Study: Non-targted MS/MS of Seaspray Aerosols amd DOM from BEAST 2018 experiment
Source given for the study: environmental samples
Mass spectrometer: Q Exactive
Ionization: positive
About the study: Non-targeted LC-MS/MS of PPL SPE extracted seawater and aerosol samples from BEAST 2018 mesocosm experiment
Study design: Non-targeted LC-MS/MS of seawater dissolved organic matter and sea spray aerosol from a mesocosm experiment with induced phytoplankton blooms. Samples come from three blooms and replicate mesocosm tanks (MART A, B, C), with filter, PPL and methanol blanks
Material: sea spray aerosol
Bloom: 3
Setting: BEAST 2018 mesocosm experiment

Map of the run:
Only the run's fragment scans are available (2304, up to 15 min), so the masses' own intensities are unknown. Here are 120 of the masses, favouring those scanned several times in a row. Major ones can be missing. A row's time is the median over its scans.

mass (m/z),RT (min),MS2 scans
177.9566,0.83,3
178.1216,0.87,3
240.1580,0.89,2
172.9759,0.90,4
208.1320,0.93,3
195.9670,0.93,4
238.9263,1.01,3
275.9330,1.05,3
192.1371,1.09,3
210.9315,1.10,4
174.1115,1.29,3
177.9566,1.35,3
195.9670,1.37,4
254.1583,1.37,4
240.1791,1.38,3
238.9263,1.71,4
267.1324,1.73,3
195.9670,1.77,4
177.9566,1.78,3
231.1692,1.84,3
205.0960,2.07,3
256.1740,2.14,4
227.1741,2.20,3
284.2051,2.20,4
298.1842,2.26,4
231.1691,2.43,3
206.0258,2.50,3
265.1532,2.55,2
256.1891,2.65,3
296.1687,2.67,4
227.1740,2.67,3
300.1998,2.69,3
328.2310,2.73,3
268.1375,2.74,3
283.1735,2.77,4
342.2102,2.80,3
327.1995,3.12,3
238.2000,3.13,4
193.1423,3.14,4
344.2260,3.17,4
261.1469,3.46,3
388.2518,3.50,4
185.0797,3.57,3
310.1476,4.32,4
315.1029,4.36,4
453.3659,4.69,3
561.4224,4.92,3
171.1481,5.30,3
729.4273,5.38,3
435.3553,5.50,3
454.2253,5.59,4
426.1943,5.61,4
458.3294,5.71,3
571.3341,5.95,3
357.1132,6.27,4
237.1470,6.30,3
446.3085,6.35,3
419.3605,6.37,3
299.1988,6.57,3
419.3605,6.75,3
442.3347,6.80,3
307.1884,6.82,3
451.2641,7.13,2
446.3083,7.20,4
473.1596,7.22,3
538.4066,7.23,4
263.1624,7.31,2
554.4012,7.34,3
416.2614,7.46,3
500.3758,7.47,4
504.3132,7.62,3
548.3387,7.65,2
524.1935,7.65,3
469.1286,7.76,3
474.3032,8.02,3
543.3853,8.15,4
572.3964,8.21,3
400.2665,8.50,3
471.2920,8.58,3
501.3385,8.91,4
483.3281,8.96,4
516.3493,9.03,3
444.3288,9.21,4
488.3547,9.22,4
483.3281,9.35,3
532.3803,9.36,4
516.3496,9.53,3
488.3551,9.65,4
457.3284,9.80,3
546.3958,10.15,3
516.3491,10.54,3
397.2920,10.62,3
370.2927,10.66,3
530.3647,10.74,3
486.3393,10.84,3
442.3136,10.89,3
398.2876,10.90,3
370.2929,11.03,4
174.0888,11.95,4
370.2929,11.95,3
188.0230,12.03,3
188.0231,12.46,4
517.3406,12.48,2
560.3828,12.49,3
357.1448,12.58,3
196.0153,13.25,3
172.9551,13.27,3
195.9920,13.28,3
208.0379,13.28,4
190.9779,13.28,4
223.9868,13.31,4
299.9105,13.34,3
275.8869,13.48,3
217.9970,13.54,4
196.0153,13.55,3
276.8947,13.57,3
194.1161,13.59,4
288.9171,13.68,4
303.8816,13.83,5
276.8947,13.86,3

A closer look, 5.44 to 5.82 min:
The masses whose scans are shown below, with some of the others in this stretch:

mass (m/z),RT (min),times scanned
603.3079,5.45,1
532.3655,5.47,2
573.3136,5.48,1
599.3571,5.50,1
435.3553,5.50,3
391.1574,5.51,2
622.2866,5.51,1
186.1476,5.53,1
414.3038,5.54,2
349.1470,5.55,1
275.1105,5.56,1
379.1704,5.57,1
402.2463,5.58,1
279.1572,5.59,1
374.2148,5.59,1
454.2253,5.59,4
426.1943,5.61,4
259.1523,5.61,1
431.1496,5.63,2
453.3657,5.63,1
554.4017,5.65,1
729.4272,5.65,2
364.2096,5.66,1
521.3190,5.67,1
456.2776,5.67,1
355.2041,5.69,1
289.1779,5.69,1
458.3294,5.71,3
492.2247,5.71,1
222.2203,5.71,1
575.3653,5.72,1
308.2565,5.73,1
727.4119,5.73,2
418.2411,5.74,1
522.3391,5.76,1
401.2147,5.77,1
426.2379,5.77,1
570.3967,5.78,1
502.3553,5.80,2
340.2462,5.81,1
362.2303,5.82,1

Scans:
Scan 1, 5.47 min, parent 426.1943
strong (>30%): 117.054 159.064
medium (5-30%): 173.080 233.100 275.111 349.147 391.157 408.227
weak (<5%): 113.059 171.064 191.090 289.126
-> C17H32NO11+; most likely C17H28O11 as [M+NH4]+. No structure assigned.
Fragment ions: 391.157 C17H27O10+; 349.147 C15H25O9+; 275.111 C12H19O7+; 233.100 C10H17O6+; 173.080 C8H13O4+; 159.064 C7H11O4+; 117.054 C5H9O3+; 113.059 C6H9O2+

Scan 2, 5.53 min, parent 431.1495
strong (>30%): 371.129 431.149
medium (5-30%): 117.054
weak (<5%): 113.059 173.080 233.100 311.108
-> Comes out with scan 1, and together they fit one molecule, C17H28O11, as [M+NH4]+ there and [M+Na]+ here. The ion is then C17H28NaO11+.
Chance of each structure for C17H28O11 [M+Na]+: CC(=O)OCC(COCC(CO)OCC(COC(C)=O)OC(C)=O)OC(C)=O, p=0.20; CC(=O)OCC(COCC(O)COCC(COC(C)=O)OC(C)=O)OC(C)=O (in silico), p=0.13; CC(=O)OCC(COCC(CO)OC(C)=O)OCC(COC(C)=O)OC(C)=O, p=0.09; not listed, p=0.58
Fragment ions: 431.149 C17H28NaO11+ precursor; 371.129 C15H24NaO9+; 117.054 C5H9O3+

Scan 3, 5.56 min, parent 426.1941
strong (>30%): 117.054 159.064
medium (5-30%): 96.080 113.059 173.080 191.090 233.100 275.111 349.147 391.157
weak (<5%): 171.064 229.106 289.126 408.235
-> C17H32NO11+; most likely C17H28O11 as [M+NH4]+. No structure assigned.
Fragment ions: 391.157 C17H27O10+; 349.147 C15H25O9+; 275.111 C12H19O7+; 233.100 C10H17O6+; 191.090 C8H15O5+; 173.080 C8H13O4+; 159.064 C7H11O4+; 117.054 C5H9O3+; 113.059 C6H9O2+

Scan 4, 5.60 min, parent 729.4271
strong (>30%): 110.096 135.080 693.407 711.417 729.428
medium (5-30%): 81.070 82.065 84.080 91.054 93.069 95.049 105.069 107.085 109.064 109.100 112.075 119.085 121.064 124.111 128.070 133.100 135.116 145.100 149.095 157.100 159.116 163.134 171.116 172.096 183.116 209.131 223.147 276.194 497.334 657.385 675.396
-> C40H61N2O10+; most likely C40H60N2O10 as [M+H]+. No structure assigned.
Fragment ions: 729.428 C40H61N2O10+ precursor; 711.417 C40H59N2O9+; 693.407 C40H57N2O8+; 675.396 C40H55N2O7+; 657.385 C40H53N2O6+; 497.334 C30H45N2O4+; 276.194 C17H26NO2+; 223.147 C17H19+; 209.131 C16H17+; 183.116 C14H15+; 172.096 C8H14NO3+; 171.116 C13H15+; 163.134 C11H17N+•; 159.116 C12H15+; 157.100 C12H13+; 149.095 C10H13O+; 145.100 C11H13+; 135.116 C10H15+; 135.080 C9H11O+; 133.100 C10H13+; 128.070 C6H10NO2+; 124.111 C8H14N+; 121.064 C8H9O+; 119.085 C9H11+; 112.075 C6H10NO+; 110.096 C7H12N+; 109.100 C8H13+; 109.064 C7H9O+; 107.085 C8H11+; 105.069 C8H9+; 95.049 C6H7O+; 93.069 C7H9+; 91.054 C7H7+; 84.080 C5H10N+; 82.065 C5H8N+; 81.070 C6H9+

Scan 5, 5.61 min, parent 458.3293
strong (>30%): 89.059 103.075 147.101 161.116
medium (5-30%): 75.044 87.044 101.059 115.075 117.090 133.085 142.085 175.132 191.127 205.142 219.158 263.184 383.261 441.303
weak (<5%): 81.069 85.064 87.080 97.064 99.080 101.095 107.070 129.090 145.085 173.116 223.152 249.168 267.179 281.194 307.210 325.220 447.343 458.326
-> C21H48NO9+; most likely C21H44O9 as [M+NH4]+. No structure assigned.
Fragment ions: 458.326 C21H48NO9+ precursor; 441.303 C21H45O9+; 383.261 C18H39O8+; 325.220 C15H33O7+; 267.179 C12H27O6+; 249.168 C12H25O5+; 223.152 C10H23O5+; 219.158 C11H23O4+; 205.142 C10H21O4+; 191.127 C9H19O4+; 175.132 C9H19O3+; 161.116 C8H17O3+; 147.101 C7H15O3+; 145.085 C7H13O3+; 133.085 C6H13O3+; 117.090 C6H13O2+; 115.075 C6H11O2+; 103.075 C5H11O2+; 101.095 C6H13O+; 101.059 C5H9O2+; 99.080 C6H11O+; 89.059 C4H9O2+; 87.044 C4H7O2+; 75.044 C3H7O2+

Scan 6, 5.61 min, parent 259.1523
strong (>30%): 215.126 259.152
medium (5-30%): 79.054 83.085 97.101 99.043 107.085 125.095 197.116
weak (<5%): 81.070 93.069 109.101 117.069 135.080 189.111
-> Tentatively 1,4,7-trioxacyclohexadecane-8,16-dione, O=C1CCCCCCCC(=O)OCCOCCO1 (C13H22O5, [M+H]+).
Chance of each structure: 1,4,7-trioxacyclohexadecane-8,16-dione, O=C1CCCCCCCC(=O)OCCOCCO1 as [M+H]+, p=0.55; 9-[2-(2-hydroxyethoxy)ethoxy]-9-oxononanoic acid, O=C(O)CCCCCCCC(=O)OCCOCCO as [M+H-H2O]+, p=0.05; bis(2-hydroxyethyl) nonanedioate, O=C(CCCCCCCC(=O)OCCO)OCCO as [M+H-H2O]+, p=0.04; not listed, p=0.36
Fragment ions: 259.152 C13H23O5+ precursor; 215.126 C11H19O4+; 197.116 C11H17O3+; 135.080 C9H11O+; 125.095 C8H13O+; 107.085 C8H11+; 99.043 C5H7O2+; 97.101 C7H13+; 93.069 C7H9+; 83.085 C6H11+; 81.070 C6H9+; 79.054 C6H7+

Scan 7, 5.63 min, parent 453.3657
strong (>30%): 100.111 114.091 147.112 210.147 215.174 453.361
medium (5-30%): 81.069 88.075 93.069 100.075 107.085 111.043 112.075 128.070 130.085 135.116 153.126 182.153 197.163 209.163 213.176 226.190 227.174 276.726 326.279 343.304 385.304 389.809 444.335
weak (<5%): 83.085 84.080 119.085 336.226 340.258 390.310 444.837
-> C26H49N2O4+; most likely C26H48N2O4 as [M+H]+. No structure assigned.
Fragment ions: 453.361 C26H49N2O4+ precursor; 385.304 C21H41N2O4+; 227.174 C12H23N2O2+; 215.174 C11H23N2O2+; 210.147 C12H20NO2+; 209.163 C12H21N2O+; 197.163 C11H21N2O+; 182.153 C11H20NO+; 153.126 C10H17O+; 147.112 C6H15N2O2+; 135.116 C10H15+; 130.085 C6H12NO2+; 128.070 C6H10NO2+; 119.085 C9H11+; 114.091 C6H12NO+; 112.075 C6H10NO+; 111.043 C6H7O2+; 107.085 C8H11+; 100.111 C6H14N+; 100.075 C5H10NO+; 93.069 C7H9+; 88.075 C4H10NO+; 84.080 C5H10N+; 83.085 C6H11+; 81.069 C6H9+

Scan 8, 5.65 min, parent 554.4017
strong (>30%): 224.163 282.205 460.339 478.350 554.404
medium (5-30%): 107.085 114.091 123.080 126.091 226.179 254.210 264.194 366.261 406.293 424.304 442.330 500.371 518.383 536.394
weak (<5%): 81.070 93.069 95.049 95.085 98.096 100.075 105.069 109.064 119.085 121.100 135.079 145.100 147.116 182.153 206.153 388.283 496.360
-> Ion formula C31H56NO7+; adduct and structure open.
Fragment ions: 554.404 C31H56NO7+ precursor; 500.371 C31H50NO4+; 478.350 C28H48NO5+; 460.339 C28H46NO4+; 424.304 C24H42NO5+; 406.293 C24H40NO4+; 366.261 C21H36NO4+; 282.205 C16H28NO3+; 264.194 C16H26NO2+; 254.210 C15H28NO2+; 226.179 C13H24NO2+; 224.163 C13H22NO2+; 126.091 C7H12NO+; 123.080 C8H11O+; 114.091 C6H12NO+; 107.085 C8H11+; 95.049 C6H7O+; 93.069 C7H9+

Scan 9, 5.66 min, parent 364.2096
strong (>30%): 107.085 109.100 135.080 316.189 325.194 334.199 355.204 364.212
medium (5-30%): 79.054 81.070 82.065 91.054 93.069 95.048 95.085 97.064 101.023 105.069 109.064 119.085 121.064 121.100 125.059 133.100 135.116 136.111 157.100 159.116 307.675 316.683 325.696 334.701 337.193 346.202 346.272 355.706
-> Best ion formula, uncertain: C20H30NO5+. This spectrum alone may not be enough to confirm it.
Fragment ions: 364.212 C20H30NO5+ precursor; 334.199 C19H28NO4+; 316.189 C19H26NO3+; 159.116 C12H15+; 157.100 C12H13+; 136.111 C9H14N+; 135.116 C10H15+; 135.080 C9H11O+; 133.100 C10H13+; 125.059 C7H9O2+; 121.100 C9H13+; 121.064 C8H9O+; 119.085 C9H11+; 109.100 C8H13+; 109.064 C7H9O+; 107.085 C8H11+; 105.069 C8H9+; 101.023 C4H5O3+; 97.064 C6H9O+; 95.085 C7H11+; 95.048 C6H7O+; 93.069 C7H9+; 91.054 C7H7+; 82.065 C5H8N+; 81.070 C6H9+; 79.054 C6H7+

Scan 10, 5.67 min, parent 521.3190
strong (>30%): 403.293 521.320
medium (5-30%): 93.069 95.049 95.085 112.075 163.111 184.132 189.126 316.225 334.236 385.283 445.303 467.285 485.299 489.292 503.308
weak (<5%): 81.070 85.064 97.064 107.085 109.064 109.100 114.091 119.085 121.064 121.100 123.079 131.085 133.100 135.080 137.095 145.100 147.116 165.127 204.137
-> Ion formula C28H45N2O7+; adduct and structure open.
Fragment ions: 521.320 C28H45N2O7+ precursor; 503.308 C28H43N2O6+; 489.292 C27H41N2O6+; 485.299 C28H41N2O5+; 445.303 C26H41N2O4+; 403.293 C24H39N2O3+; 385.283 C24H37N2O2+; 334.236 C20H32NO3+; 316.225 C20H30NO2+; 189.126 C13H17O+; 184.132 C10H18NO2+; 163.111 C11H15O+; 145.100 C11H13+; 133.100 C10H13+; 131.085 C10H11+; 123.079 C8H11O+; 121.100 C9H13+; 112.075 C6H10NO+; 109.064 C7H9O+; 107.085 C8H11+; 97.064 C6H9O+; 95.085 C7H11+; 95.049 C6H7O+; 93.069 C7H9+; 81.070 C6H9+

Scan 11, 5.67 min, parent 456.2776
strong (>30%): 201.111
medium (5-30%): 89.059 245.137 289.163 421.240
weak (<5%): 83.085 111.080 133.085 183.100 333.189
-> C20H42NO10+; most likely C20H38O10 as [M+NH4]+. No structure assigned.
Chance of each structure for C20H38O10 [M+NH4]+: O=C(O)CCCCCCC(=O)OCCOCCOCCOCCOCCOCCO (in silico), p=0.18; not listed, p=0.82
Fragment ions: 421.240 C20H37O9+; 245.137 C12H21O5+; 201.111 C10H17O4+; 183.100 C10H15O3+; 89.059 C4H9O2+; 83.085 C6H11+

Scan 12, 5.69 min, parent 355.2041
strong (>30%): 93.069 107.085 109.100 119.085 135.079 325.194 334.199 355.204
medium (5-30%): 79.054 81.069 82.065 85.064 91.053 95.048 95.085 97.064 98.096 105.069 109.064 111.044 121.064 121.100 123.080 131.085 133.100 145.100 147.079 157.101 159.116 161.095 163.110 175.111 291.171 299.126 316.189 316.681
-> Neutral losses: CH2O to 325.194. Fragments with one fitting formula: 163.110 C11H15O+, 159.116 C12H15+, 145.100 C11H13+, 135.079 C9H11O+, 133.100 C10H13+, 131.085 C10H11+, 123.080 C8H11O+, 121.100 C9H13+, 121.064 C8H9O+, 119.085 C9H11+, 111.044 C6H7O2+, 109.100 C8H13+, 109.064 C7H9O+, 107.085 C8H11+, 105.069 C8H9+, 98.096 C6H12N+, 97.064 C6H9O+, 95.085 C7H11+, 95.048 C6H7O+, 93.069 C7H9+, 91.053 C7H7+, 85.064 C5H9O+, 82.065 C5H8N+, 81.069 C6H9+, 79.054 C6H7+. Formula: undetermined. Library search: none.

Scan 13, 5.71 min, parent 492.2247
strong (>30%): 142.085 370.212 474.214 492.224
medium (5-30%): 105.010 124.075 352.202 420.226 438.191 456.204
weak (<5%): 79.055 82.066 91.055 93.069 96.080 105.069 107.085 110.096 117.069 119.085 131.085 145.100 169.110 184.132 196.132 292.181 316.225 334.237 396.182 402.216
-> Neutral losses: H2O to 474.214, 2 H2O to 456.204. Fragments with one fitting formula: 142.085 C7H12NO2+, 124.075 C7H10NO+. Formula: undetermined. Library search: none.

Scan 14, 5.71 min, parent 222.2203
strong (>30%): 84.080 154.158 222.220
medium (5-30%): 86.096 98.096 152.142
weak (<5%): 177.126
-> Ion formula C15H28N+; adduct and structure open.
Chance of each structure: CC(C)=CC[N+]1(CC=C(C)C)CCCCC1 as [M]+ (in silico), p=0.13; 3-methyl-N,N-bis(3-methylbut-2-enyl)but-2-en-1-amine, CC(C)=CCN(CC=C(C)C)CC=C(C)C as [M+H]+, p=0.07; not listed, p=0.80
Fragment ions: 222.220 C15H28N+ precursor; 154.158 C10H20N+; 152.142 C10H18N+; 98.096 C6H12N+; 86.096 C5H12N+; 84.080 C5H10N+

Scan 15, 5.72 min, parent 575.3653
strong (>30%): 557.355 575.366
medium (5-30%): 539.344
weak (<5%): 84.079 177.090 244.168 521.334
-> Best ion formula, uncertain: C32H51N2O7+.
Fragment ions: 575.366 C32H51N2O7+ precursor; 557.355 C32H49N2O6+; 539.344 C32H47N2O5+; 521.334 C32H45N2O4+; 244.168 C16H22NO+

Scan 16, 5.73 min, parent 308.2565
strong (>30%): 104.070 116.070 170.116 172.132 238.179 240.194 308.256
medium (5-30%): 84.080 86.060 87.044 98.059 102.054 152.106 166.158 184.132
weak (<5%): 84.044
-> Ion formula C19H34NO2+; adduct and structure open.
Fragment ions: 308.256 C19H34NO2+ precursor; 240.194 C14H26NO2+; 238.179 C14H24NO2+; 184.132 C10H18NO2+; 172.132 C9H18NO2+; 170.116 C9H16NO2+; 166.158 C11H20N+; 152.106 C9H14NO+; 116.070 C5H10NO2+; 104.070 C4H10NO2+; 102.054 C4H8NO2+; 98.059 C5H8NO+; 87.044 C4H7O2+; 86.060 C4H8NO+; 84.080 C5H10N+

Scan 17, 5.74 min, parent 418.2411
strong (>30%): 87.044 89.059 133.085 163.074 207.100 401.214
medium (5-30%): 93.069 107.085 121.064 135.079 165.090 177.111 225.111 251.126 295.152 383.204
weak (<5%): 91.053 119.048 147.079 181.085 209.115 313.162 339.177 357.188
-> C20H36NO8+; most likely C20H32O8 as [M+NH4]+. No structure assigned.
Fragment ions: 401.214 C20H33O8+; 383.204 C20H31O7+; 339.177 C18H27O6+; 225.111 C12H17O4+; 207.100 C12H15O3+; 177.111 C8H17O4+; 165.090 C10H13O2+; 163.074 C10H11O2+; 147.079 C10H11O+; 135.079 C9H11O+; 133.085 C6H13O3+; 121.064 C8H9O+; 107.085 C8H11+; 93.069 C7H9+; 91.053 C7H7+; 89.059 C4H9O2+; 87.044 C4H7O2+

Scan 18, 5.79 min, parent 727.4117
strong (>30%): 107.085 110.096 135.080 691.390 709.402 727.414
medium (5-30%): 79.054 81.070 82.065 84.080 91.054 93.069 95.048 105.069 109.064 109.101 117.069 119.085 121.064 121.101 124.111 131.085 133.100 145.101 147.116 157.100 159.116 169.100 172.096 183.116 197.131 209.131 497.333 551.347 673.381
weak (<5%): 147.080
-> Neutral losses: H2O to 709.402, 2 H2O to 691.390, 3 H2O to 673.381. Tentative formulas, best first: C40H59N2O10+ 0.69. If right, neutral C40H58N2O10, [M+H]+. Assuming C40H59N2O10+: fragments: 709.402 C40H57N2O9+, 691.390 C40H55N2O8+, 673.381 C40H53N2O7+, 551.347 C38H47O3+, 497.333 C30H45N2O4+, 209.131 C16H17+, 197.131 C15H17+, 183.116 C14H15+, 172.096 C8H14NO3+, 169.100 C13H13+, 159.116 C12H15+, 157.100 C12H13+, 147.116 C11H15+, 147.080 C10H11O+, 145.101 C11H13+, 135.080 C9H11O+, 133.100 C10H13+, 131.085 C10H11+, 124.111 C8H14N+, 121.101 C9H13+, 121.064 C8H9O+, 119.085 C9H11+, 117.069 C9H9+, 110.096 C7H12N+, 109.101 C8H13+, 109.064 C7H9O+, 107.085 C8H11+, 105.069 C8H9+, 95.048 C6H7O+, 93.069 C7H9+, 91.054 C7H7+, 84.080 C5H10N+, 82.065 C5H8N+, 81.070 C6H9+, 79.054 C6H7+. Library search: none.

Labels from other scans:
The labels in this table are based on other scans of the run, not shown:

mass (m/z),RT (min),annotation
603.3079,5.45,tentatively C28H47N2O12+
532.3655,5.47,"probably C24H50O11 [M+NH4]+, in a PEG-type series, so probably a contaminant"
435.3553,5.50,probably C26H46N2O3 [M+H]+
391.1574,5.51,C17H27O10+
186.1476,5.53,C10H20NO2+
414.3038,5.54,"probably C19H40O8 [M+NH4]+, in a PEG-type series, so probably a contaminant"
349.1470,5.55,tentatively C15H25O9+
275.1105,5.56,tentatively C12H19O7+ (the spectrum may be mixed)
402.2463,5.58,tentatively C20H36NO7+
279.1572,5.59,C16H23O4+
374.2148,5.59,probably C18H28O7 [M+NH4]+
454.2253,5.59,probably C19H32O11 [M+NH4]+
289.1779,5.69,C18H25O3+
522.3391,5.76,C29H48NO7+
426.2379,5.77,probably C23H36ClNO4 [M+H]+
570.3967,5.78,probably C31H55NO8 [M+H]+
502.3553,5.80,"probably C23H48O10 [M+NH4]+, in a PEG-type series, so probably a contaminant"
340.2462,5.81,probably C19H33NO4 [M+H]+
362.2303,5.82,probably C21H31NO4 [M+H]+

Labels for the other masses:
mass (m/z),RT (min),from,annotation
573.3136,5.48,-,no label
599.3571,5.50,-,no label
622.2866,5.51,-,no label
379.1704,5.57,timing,probably [M+Na]+ of the molecule that gives 374.2148 (C18H28O7)
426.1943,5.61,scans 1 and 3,probably C17H28O11 [M+NH4]+
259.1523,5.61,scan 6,"tentatively 1,4,7-trioxacyclohexadecane-8,16-dione, C13H22O5 [M+H]+, usually a lab contaminant"
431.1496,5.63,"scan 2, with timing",probably [M+Na]+ of the molecule that gives 426.1943 (C17H28O11)
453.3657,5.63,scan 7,probably C26H48N2O4 [M+H]+
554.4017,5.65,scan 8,C31H56NO7+
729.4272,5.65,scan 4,probably C40H60N2O10 [M+H]+
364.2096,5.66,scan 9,tentatively C20H30NO5+
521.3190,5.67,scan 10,C28H45N2O7+
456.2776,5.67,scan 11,probably C20H38O10 [M+NH4]+
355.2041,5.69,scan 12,no label
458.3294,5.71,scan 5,"probably C21H44O9 [M+NH4]+, in a PEG-type series, so probably a contaminant"
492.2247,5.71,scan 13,no label
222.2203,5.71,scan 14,C15H28N+
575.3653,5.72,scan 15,tentatively C32H51N2O7+
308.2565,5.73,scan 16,C19H34NO2+
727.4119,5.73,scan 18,no label
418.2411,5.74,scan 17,probably C20H32O8 [M+NH4]+
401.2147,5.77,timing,probably [M+H]+ of the molecule that gives 418.2411 (C20H32O8)

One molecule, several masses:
- At 5.59 min, 2 masses probably come from one molecule, C18H28O7: 374.2148 [M+NH4]+ and 379.1704 [M+Na]+.
- At 5.61 min, 2 masses probably come from one molecule, C17H28O11: 426.1943 [M+NH4]+ and 431.1496 [M+Na]+.
- At 5.74 min, 2 masses probably come from one molecule, C20H32O8: 418.2411 [M+NH4]+ and 401.2147 [M+H]+.